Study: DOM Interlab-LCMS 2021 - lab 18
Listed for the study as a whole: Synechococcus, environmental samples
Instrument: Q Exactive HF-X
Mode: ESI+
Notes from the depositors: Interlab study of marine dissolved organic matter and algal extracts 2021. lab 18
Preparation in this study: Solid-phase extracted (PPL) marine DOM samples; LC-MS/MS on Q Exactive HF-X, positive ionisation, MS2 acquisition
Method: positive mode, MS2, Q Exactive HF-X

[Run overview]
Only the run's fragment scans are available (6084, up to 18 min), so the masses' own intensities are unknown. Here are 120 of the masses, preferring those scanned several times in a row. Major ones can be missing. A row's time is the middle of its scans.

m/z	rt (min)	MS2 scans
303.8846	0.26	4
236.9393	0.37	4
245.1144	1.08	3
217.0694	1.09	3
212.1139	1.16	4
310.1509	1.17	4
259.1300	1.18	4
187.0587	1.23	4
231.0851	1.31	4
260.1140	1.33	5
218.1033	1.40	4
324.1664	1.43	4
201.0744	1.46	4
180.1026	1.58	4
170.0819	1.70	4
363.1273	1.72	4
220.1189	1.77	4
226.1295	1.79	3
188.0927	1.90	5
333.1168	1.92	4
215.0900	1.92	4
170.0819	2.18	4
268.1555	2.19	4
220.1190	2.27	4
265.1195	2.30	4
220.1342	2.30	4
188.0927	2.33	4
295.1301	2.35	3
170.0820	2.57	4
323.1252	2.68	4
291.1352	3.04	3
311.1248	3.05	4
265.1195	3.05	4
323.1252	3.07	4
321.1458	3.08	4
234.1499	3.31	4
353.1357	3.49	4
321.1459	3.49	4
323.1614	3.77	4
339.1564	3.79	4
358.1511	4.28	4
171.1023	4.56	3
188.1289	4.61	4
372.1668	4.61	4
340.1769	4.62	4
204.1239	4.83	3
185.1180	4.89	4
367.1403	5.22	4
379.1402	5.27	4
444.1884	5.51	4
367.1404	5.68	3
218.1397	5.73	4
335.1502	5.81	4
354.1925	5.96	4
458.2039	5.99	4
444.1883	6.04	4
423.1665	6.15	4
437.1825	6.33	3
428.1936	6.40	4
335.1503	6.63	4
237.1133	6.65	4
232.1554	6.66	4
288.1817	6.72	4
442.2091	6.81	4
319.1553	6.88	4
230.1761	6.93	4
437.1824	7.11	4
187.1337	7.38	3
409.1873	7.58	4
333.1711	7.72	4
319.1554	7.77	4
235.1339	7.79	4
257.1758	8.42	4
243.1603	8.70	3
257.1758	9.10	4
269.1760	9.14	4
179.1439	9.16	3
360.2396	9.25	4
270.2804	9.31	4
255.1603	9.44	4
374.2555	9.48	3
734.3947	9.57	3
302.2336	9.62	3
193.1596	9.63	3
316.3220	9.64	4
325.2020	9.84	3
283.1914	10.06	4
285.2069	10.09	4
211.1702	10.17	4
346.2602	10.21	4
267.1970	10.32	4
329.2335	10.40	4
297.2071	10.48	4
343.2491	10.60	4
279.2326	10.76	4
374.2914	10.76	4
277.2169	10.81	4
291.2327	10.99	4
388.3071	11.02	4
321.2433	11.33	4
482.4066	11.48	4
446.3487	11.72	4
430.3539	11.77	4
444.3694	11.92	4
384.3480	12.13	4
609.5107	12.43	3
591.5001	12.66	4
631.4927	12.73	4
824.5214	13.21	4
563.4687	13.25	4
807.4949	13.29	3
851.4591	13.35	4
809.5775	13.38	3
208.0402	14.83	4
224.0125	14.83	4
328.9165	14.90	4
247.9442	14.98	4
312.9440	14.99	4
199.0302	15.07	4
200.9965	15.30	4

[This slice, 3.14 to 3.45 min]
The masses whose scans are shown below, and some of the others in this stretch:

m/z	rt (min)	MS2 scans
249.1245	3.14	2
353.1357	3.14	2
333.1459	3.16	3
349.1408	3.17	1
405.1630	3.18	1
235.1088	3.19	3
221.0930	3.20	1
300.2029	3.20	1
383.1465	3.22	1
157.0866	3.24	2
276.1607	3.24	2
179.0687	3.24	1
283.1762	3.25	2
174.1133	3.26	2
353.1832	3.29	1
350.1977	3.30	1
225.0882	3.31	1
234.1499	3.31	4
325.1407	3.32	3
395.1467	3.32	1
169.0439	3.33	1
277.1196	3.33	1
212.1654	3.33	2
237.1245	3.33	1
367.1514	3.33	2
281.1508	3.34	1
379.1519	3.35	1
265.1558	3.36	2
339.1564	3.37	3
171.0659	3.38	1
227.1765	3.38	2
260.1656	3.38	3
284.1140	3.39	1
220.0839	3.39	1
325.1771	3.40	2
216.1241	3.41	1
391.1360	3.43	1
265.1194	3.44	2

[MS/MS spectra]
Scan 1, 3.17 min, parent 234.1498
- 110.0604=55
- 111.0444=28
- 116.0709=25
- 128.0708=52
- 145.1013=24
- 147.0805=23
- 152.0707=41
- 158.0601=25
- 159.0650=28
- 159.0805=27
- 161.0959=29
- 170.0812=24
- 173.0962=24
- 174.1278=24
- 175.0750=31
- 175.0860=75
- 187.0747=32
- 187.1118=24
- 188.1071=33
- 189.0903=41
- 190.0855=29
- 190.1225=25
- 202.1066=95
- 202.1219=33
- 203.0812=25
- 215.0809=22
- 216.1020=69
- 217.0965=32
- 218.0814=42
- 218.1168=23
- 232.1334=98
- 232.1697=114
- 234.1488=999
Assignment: Ion formula probably C14H20NO2+.

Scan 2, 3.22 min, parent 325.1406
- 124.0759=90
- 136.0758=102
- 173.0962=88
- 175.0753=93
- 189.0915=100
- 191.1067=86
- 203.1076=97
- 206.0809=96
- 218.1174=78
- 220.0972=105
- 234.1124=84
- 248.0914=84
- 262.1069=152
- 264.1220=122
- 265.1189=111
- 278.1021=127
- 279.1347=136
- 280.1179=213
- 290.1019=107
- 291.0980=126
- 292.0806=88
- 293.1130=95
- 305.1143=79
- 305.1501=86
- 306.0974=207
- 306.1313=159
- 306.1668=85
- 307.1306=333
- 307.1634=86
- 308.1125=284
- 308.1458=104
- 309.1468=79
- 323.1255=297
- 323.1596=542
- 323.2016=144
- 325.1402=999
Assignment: Composition C15H21N2O6+; not identified further.
Peak formulas, by exact mass: m/z 124.0759 C7H10NO+ | m/z 136.0758 C8H10NO+ loss of C7H11NO5 | m/z 173.0962 C12H13O+ loss of C3H8N2O5 | m/z 175.0753 C11H11O2+ loss of C4H10N2O4 | m/z 189.0915 C12H13O2+ loss of C3H8N2O4 | m/z 191.1067 C12H15O2+ loss of C3H6N2O4 | m/z 203.1076 C13H15O2+ loss of C2H6N2O4 | m/z 206.0809 C11H12NO3+ loss of C4H9NO3 | m/z 218.1174 C13H16NO2+ loss of C2H5NO4 | m/z 220.0972 C12H14NO3+ loss of C3H7NO3 | m/z 234.1124 C13H16NO3+ loss of C2H5NO3 | m/z 248.0914 C13H14NO4+ loss of C2H7NO2 | m/z 262.1069 C14H16NO4+ loss of CH5NO2 | m/z 265.1189 C13H17N2O4+ loss of C2H4O2 | m/z 278.1021 C14H16NO5+ loss of CH5NO | m/z 279.1347 C14H19N2O4+ loss of CH2O2 | m/z 280.1179 C14H18NO5+ loss of CH3NO | m/z 290.1019 C15H16NO5+ loss of H2O + NH3 | m/z 291.0980 C14H15N2O5+ | m/z 293.1130 C14H17N2O5+ loss of CH4O | m/z 307.1306 C15H19N2O5+ loss of H2O | m/z 308.1125 C15H18NO6+ loss of NH3 | m/z 325.1402 C15H21N2O6+ (precursor)

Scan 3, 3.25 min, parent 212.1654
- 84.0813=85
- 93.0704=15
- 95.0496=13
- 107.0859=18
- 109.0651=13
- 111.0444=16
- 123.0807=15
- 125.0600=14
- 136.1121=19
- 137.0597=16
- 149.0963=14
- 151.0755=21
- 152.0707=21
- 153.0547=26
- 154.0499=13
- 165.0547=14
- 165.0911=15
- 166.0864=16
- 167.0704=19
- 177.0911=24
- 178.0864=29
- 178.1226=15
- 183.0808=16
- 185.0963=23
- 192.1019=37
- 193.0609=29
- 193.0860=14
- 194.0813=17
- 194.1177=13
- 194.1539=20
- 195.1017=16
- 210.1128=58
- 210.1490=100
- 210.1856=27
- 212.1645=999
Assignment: C12H22NO2+; most likely C12H21NO2 as [M+H]+. No structure assigned.

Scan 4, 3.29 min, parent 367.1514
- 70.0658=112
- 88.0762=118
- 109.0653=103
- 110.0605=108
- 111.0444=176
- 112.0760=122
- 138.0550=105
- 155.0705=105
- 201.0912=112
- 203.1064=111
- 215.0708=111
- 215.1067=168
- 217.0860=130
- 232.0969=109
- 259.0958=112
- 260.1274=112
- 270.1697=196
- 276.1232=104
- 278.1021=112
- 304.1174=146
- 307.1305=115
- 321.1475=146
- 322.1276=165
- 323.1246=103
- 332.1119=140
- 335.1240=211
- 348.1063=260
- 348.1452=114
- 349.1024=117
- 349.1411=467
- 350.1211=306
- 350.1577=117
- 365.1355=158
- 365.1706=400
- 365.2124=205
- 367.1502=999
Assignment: Ion formula probably C17H23N2O7+. This scan alone may not settle the call.
Peak formulas, by exact mass: m/z 70.0658 C4H8N+ | m/z 88.0762 C4H10NO+ | m/z 109.0653 C7H9O+ | m/z 110.0605 C6H8NO+ | m/z 111.0444 C6H7O2+ | m/z 112.0760 C6H10NO+ | m/z 138.0550 C7H8NO2+ | m/z 155.0705 C8H11O3+ | m/z 201.0912 C13H13O2+ loss of C4H10N2O5 | m/z 203.1064 C13H15O2+ loss of C4H8N2O5 | m/z 215.0708 C13H11O3+ loss of C4H12N2O4 | m/z 215.1067 C14H15O2+ loss of C3H8N2O5 | m/z 217.0860 C13H13O3+ loss of C4H10N2O4 | m/z 232.0969 C13H14NO3+ loss of C4H9NO4 | m/z 276.1232 C15H18NO4+ loss of C2H5NO3 | m/z 278.1021 C14H16NO5+ loss of C3H7NO2 | m/z 304.1174 C16H18NO5+ loss of CH5NO2 | m/z 307.1305 C15H19N2O5+ loss of C2H4O2 | m/z 323.1246 C15H19N2O6+ loss of C2H4O | m/z 335.1240 C16H19N2O6+ loss of CH4O | m/z 349.1411 C17H21N2O6+ loss of H2O | m/z 367.1502 C17H23N2O7+ (precursor)

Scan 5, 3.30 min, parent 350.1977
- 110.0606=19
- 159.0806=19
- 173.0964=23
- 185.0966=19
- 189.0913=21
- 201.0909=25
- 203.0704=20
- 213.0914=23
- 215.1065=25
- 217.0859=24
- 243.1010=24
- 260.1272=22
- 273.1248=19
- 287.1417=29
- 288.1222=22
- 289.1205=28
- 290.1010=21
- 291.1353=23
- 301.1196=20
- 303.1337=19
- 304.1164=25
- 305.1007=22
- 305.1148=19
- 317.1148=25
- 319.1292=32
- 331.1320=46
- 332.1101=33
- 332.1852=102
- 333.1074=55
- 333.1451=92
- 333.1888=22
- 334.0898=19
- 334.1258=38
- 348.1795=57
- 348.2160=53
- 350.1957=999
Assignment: Ion formula probably C19H28NO5+.

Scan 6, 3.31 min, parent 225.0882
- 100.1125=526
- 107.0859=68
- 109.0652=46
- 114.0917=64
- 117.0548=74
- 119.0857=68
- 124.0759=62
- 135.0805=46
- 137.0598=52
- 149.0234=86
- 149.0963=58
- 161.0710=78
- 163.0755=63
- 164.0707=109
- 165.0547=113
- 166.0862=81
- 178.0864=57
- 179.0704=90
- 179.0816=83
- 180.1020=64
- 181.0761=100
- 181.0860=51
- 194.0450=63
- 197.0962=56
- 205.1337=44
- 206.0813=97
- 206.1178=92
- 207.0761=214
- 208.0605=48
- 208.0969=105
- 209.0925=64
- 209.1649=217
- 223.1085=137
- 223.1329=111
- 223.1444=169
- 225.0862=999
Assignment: Mass differences fit CH5N to 194.0450, CH2O2 to 179.0816, CH2O2 + H2O to 161.0710. Fragments with one fitting formula: 119.0857 C9H11+, 117.0548 C5H9O3+, 109.0652 C7H9O+, 107.0859 C8H11+. No formula scored well. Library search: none.

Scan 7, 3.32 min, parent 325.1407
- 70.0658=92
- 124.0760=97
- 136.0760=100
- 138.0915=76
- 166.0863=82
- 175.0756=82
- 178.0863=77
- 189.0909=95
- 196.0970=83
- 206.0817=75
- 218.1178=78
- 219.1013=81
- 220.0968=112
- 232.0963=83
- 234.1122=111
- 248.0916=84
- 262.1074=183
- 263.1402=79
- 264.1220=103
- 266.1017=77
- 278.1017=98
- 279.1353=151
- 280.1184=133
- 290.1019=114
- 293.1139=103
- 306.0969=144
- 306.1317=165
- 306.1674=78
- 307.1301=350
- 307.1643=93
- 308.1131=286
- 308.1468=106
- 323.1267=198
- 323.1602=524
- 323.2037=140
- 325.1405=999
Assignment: Composition C15H21N2O6+; not identified further.
Peak formulas, by exact mass: m/z 70.0658 C4H8N+ | m/z 124.0760 C7H10NO+ | m/z 136.0760 C8H10NO+ loss of C7H11NO5 | m/z 138.0915 C8H12NO+ loss of C7H9NO5 | m/z 166.0863 C9H12NO2+ loss of C6H9NO4 | m/z 175.0756 C11H11O2+ loss of C4H10N2O4 | m/z 178.0863 C10H12NO2+ loss of C5H9NO4 | m/z 189.0909 C12H13O2+ loss of C3H8N2O4 | m/z 196.0970 C10H14NO3+ loss of C5H7NO3 | m/z 206.0817 C11H12NO3+ loss of C4H9NO3 | m/z 218.1178 C13H16NO2+ loss of C2H5NO4 | m/z 219.1013 C13H15O3+ loss of C2H6N2O3 | m/z 220.0968 C12H14NO3+ loss of C3H7NO3 | m/z 232.0963 C13H14NO3+ loss of C2H7NO3 | m/z 234.1122 C13H16NO3+ loss of C2H5NO3 | m/z 248.0916 C13H14NO4+ loss of C2H7NO2 | m/z 262.1074 C14H16NO4+ loss of CH5NO2 | m/z 263.1402 C14H19N2O3+ loss of CH2O3 | m/z 278.1017 C14H16NO5+ loss of CH5NO | m/z 279.1353 C14H19N2O4+ loss of CH2O2 | m/z 280.1184 C14H18NO5+ loss of CH3NO | m/z 290.1019 C15H16NO5+ loss of H2O + NH3 | m/z 293.1139 C14H17N2O5+ loss of CH4O | m/z 307.1301 C15H19N2O5+ loss of H2O | m/z 308.1131 C15H18NO6+ loss of NH3 | m/z 325.1405 C15H21N2O6+ (precursor)

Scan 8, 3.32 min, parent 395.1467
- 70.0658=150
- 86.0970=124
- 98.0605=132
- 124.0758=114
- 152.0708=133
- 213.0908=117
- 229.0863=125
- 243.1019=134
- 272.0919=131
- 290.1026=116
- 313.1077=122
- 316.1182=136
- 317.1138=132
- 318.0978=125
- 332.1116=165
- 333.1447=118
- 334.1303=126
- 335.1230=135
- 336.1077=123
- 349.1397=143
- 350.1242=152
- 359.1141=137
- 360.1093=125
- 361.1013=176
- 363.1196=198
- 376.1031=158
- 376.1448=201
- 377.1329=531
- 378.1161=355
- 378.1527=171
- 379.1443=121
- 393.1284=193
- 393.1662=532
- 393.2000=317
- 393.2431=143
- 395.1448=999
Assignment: Mass differences fit CH4O to 363.1196, H2O + NH3 to 360.1093, CH3NO to 350.1242, CH2O2 to 349.1397. Fragments with one fitting formula: 98.0605 C5H8NO+, 86.0970 C5H12N+, 70.0658 C4H8N+. Commonly read as 86.0970 (leucine or isoleucine immonium), 70.0658 (proline immonium), though other structures fit. No formula scored well. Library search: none.

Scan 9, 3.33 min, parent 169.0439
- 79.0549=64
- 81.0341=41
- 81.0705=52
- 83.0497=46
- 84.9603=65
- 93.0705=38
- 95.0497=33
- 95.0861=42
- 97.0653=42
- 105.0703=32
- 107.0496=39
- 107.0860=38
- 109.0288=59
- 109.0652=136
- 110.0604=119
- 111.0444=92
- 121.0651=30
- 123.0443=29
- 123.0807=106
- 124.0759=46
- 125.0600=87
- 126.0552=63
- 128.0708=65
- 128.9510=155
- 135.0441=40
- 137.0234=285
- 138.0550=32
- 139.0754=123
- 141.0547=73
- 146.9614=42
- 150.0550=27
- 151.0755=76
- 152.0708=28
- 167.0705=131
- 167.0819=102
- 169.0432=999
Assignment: Fragments with one fitting formula: 110.0604 C6H8NO+, 109.0652 C7H9O+, 107.0496 C7H7O+, 105.0703 C8H9+, 95.0497 C6H7O+, 93.0705 C7H9+, 83.0497 C5H7O+, 81.0705 C6H9+, 81.0341 C5H5O+, 79.0549 C6H7+. No formula scored well. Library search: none.

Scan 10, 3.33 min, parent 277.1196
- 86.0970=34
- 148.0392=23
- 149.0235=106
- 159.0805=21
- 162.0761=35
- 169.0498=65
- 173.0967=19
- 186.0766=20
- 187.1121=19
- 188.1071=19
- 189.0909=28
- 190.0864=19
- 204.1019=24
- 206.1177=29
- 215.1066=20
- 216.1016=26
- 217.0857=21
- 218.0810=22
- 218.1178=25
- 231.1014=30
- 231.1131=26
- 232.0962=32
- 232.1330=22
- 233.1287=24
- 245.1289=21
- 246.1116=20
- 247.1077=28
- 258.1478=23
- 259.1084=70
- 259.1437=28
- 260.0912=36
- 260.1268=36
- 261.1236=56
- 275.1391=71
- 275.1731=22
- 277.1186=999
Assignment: Composition C14H17N2O4+; not identified further.
Peak formulas, by exact mass: m/z 86.0970 C5H12N+ loss of C9H5NO4 | m/z 148.0392 C8H6NO2+ loss of C6H11NO2 | m/z 149.0235 C8H5O3+ loss of C6H12N2O | m/z 159.0805 C11H11O+ loss of C3H6N2O3 | m/z 162.0761 C6H12NO4+ loss of C8H5N | m/z 169.0498 C8H9O4+ loss of C6H8N2 | m/z 173.0967 C12H13O+ loss of C2H4N2O3 | m/z 186.0766 C8H12NO4+ loss of C6H5N | m/z 187.1121 C13H15O+ loss of CH2N2O3 | m/z 188.1071 C12H14NO+ loss of C2H3NO3 | m/z 189.0909 C12H13O2+ loss of C2H4N2O2 | m/z 190.0864 C11H12NO2+ loss of C3H5NO2 | m/z 204.1019 C12H14NO2+ loss of C2H3NO2 | m/z 206.1177 C12H16NO2+ loss of C2HNO2 | m/z 216.1016 C13H14NO2+ loss of CH3NO2 | m/z 217.0857 C13H13O3+ loss of CH4N2O | m/z 218.0810 C12H12NO3+ loss of C2H5NO | m/z 218.1178 C13H16NO2+ loss of CHNO2 | m/z 231.1131 C13H15N2O2+ loss of CH2O2 | m/z 233.1287 C13H17N2O2+ loss of CO2 | m/z 247.1077 C13H15N2O3+ loss of CH2O | m/z 259.1084 C14H15N2O3+ loss of H2O | m/z 260.0912 C14H14NO4+ loss of NH3 | m/z 277.1186 C14H17N2O4+ (precursor)

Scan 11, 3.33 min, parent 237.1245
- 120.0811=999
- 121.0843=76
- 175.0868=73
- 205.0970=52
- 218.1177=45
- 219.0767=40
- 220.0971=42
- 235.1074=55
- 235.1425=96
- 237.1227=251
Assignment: Composition C12H17N2O3+; not identified further. Likely class: Carboxylic acids and derivatives.
Peak formulas, by exact mass: m/z 120.0811 C8H10N+ loss of C4H7NO3 | m/z 175.0868 C10H11N2O+ loss of C2H6O2 | m/z 205.0970 C11H13N2O2+ loss of CH4O | m/z 220.0971 C12H14NO3+ loss of NH3 | m/z 237.1227 C12H17N2O3+ (precursor)

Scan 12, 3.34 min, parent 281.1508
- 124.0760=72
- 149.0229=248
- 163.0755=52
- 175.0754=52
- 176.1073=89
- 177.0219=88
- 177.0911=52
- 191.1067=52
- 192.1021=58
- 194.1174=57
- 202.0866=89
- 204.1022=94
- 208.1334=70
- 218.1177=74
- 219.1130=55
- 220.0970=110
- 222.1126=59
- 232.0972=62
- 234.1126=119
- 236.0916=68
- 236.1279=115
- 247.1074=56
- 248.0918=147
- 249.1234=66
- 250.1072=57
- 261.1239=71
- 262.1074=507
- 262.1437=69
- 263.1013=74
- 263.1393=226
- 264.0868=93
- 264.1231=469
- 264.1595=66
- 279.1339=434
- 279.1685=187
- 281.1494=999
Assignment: Composition C14H21N2O4+; not identified further.
Peak formulas, by exact mass: m/z 124.0760 C7H10NO+ loss of C7H11NO3 | m/z 149.0229 C8H5O3+ loss of C6H16N2O | m/z 163.0755 C10H11O2+ loss of C4H10N2O2 | m/z 175.0754 C11H11O2+ loss of C3H10N2O2 | m/z 176.1073 C11H14NO+ loss of C3H7NO3 | m/z 177.0911 C11H13O2+ loss of C3H8N2O2 | m/z 191.1067 C12H15O2+ loss of C2H6N2O2 | m/z 192.1021 C11H14NO2+ loss of C3H7NO2 | m/z 194.1174 C11H16NO2+ loss of C3H5NO2 | m/z 202.0866 C12H12NO2+ | m/z 204.1022 C12H14NO2+ loss of C2H7NO2 | m/z 208.1334 C12H18NO2+ loss of C2H3NO2 | m/z 218.1177 C13H16NO2+ loss of CH5NO2 | m/z 219.1130 C12H15N2O2+ loss of C2H6O2 | m/z 220.0970 C12H14NO3+ loss of C2H7NO | m/z 222.1126 C12H16NO3+ loss of C2H5NO | m/z 232.0972 C13H14NO3+ | m/z 234.1126 C13H16NO3+ loss of CH5NO | m/z 236.0916 C12H14NO4+ loss of C2H7N | m/z 236.1279 C13H18NO3+ loss of CH3NO | m/z 247.1074 C13H15N2O3+ | m/z 249.1234 C13H17N2O3+ loss of CH4O | m/z 250.1072 C13H16NO4+ loss of CH5N | m/z 263.1393 C14H19N2O3+ loss of H2O | m/z 264.1231 C14H18NO4+ loss of NH3 | m/z 281.1494 C14H21N2O4+ (precursor)

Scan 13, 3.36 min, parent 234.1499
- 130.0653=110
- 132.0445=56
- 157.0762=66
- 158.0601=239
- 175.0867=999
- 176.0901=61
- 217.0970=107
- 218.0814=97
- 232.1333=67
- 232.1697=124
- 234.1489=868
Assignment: Ion formula probably C14H20NO2+. This scan alone may not settle the call. Much of the strong signal is not assigned to this ion.

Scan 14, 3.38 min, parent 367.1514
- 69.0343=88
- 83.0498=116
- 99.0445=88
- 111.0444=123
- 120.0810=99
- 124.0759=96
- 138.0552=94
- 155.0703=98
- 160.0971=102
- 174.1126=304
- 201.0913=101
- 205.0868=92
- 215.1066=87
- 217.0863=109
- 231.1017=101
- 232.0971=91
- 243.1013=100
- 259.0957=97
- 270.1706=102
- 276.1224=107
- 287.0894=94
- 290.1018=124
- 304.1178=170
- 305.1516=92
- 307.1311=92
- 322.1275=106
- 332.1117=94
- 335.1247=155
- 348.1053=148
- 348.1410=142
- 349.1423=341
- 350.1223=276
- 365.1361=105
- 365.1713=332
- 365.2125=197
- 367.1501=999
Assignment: Ion formula probably C17H23N2O7+. This scan alone may not settle the call.
Peak formulas, by exact mass: m/z 69.0343 C4H5O+ | m/z 83.0498 C5H7O+ | m/z 99.0445 C5H7O2+ | m/z 111.0444 C6H7O2+ | m/z 120.0810 C8H10N+ | m/z 124.0759 C7H10NO+ | m/z 138.0552 C7H8NO2+ | m/z 155.0703 C8H11O3+ | m/z 160.0971 C7H14NO3+ | m/z 174.1126 C8H16NO3+ loss of C9H7NO4 | m/z 201.0913 C13H13O2+ loss of C4H10N2O5 | m/z 205.0868 C12H13O3+ loss of C5H10N2O4 | m/z 215.1066 C14H15O2+ loss of C3H8N2O5 | m/z 217.0863 C13H13O3+ loss of C4H10N2O4 | m/z 231.1017 C14H15O3+ loss of C3H8N2O4 | m/z 232.0971 C13H14NO3+ loss of C4H9NO4 | m/z 243.1013 C15H15O3+ loss of C2H8N2O4 | m/z 287.0894 C11H15N2O7+ loss of C6H8 | m/z 290.1018 C15H16NO5+ loss of C2H7NO2 | m/z 304.1178 C16H18NO5+ loss of CH5NO2 | m/z 305.1516 C16H21N2O4+ loss of CH2O3 | m/z 307.1311 C15H19N2O5+ loss of C2H4O2 | m/z 335.1247 C16H19N2O6+ loss of CH4O | m/z 349.1423 C17H21N2O6+ loss of H2O | m/z 367.1501 C17H23N2O7+ (precursor)

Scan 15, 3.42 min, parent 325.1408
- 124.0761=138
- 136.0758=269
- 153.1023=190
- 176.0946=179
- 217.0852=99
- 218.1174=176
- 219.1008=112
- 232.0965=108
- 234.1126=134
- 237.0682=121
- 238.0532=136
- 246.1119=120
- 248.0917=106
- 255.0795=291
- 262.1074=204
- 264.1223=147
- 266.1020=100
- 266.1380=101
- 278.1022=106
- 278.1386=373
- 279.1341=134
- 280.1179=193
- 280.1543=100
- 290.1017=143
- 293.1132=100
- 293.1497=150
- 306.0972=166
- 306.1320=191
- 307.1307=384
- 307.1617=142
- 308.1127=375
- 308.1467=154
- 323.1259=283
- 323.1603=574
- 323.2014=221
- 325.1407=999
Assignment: Ion formula probably C15H21N2O6+.

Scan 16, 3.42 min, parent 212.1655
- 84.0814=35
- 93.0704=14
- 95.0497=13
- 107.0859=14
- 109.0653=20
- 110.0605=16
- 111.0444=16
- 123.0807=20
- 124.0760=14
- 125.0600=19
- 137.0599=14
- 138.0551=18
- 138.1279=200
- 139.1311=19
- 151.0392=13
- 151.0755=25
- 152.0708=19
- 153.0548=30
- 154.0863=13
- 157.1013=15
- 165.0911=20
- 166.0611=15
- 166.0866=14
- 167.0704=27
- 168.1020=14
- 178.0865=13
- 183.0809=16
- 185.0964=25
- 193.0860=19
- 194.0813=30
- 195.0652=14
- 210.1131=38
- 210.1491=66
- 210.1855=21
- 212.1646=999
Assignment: C12H22NO2+; most likely C12H21NO2 as [M+H]+. No structure assigned.

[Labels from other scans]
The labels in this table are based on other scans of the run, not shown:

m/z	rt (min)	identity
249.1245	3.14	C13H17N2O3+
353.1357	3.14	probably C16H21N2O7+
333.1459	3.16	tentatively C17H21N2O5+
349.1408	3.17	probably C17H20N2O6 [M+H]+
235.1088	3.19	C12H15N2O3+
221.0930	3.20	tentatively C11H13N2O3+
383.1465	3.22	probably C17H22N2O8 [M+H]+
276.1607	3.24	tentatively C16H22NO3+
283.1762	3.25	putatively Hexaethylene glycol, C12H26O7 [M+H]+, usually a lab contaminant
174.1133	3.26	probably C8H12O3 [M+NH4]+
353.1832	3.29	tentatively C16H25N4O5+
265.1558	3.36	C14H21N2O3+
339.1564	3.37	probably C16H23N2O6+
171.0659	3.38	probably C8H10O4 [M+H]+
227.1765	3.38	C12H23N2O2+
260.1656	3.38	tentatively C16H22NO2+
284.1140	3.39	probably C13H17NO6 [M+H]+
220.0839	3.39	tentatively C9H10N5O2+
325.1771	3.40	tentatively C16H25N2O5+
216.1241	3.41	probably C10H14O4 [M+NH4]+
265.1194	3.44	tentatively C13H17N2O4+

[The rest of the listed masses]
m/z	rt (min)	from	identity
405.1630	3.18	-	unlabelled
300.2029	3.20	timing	probably [M+NH4]+ of the molecule that gives 283.1762 (putatively Hexaethylene glycol), usually a lab contaminant
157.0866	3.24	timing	probably [M+H]+ of the molecule that gives 174.1133 (C8H12O3)
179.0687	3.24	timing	probably [M+Na]+ of the molecule that gives 174.1133 (C8H12O3)
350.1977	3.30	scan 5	tentatively C19H28NO5+
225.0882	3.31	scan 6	unlabelled
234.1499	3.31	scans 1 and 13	tentatively C14H20NO2+
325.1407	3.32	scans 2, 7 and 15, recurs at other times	C15H21N2O6+ (perhaps background, or a peak's tail)
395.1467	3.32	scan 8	unlabelled
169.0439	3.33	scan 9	unlabelled
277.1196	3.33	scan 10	C14H17N2O4+
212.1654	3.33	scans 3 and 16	probably C12H21NO2 [M+H]+
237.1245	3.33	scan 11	C12H17N2O3+
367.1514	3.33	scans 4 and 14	tentatively C17H23N2O7+
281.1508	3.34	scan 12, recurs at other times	C14H21N2O4+ (perhaps background, or a peak's tail)
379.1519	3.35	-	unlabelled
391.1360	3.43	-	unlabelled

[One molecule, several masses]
- At 3.25 min, 2 masses probably come from one molecule, putatively Hexaethylene glycol (C12H26O7), usually a lab contaminant: 283.1762 [M+H]+ and 300.2029 [M+NH4]+.
- At 3.26 min, 3 masses probably come from one molecule, C8H12O3: 174.1133 [M+NH4]+, 157.0866 [M+H]+ and 179.0687 [M+Na]+.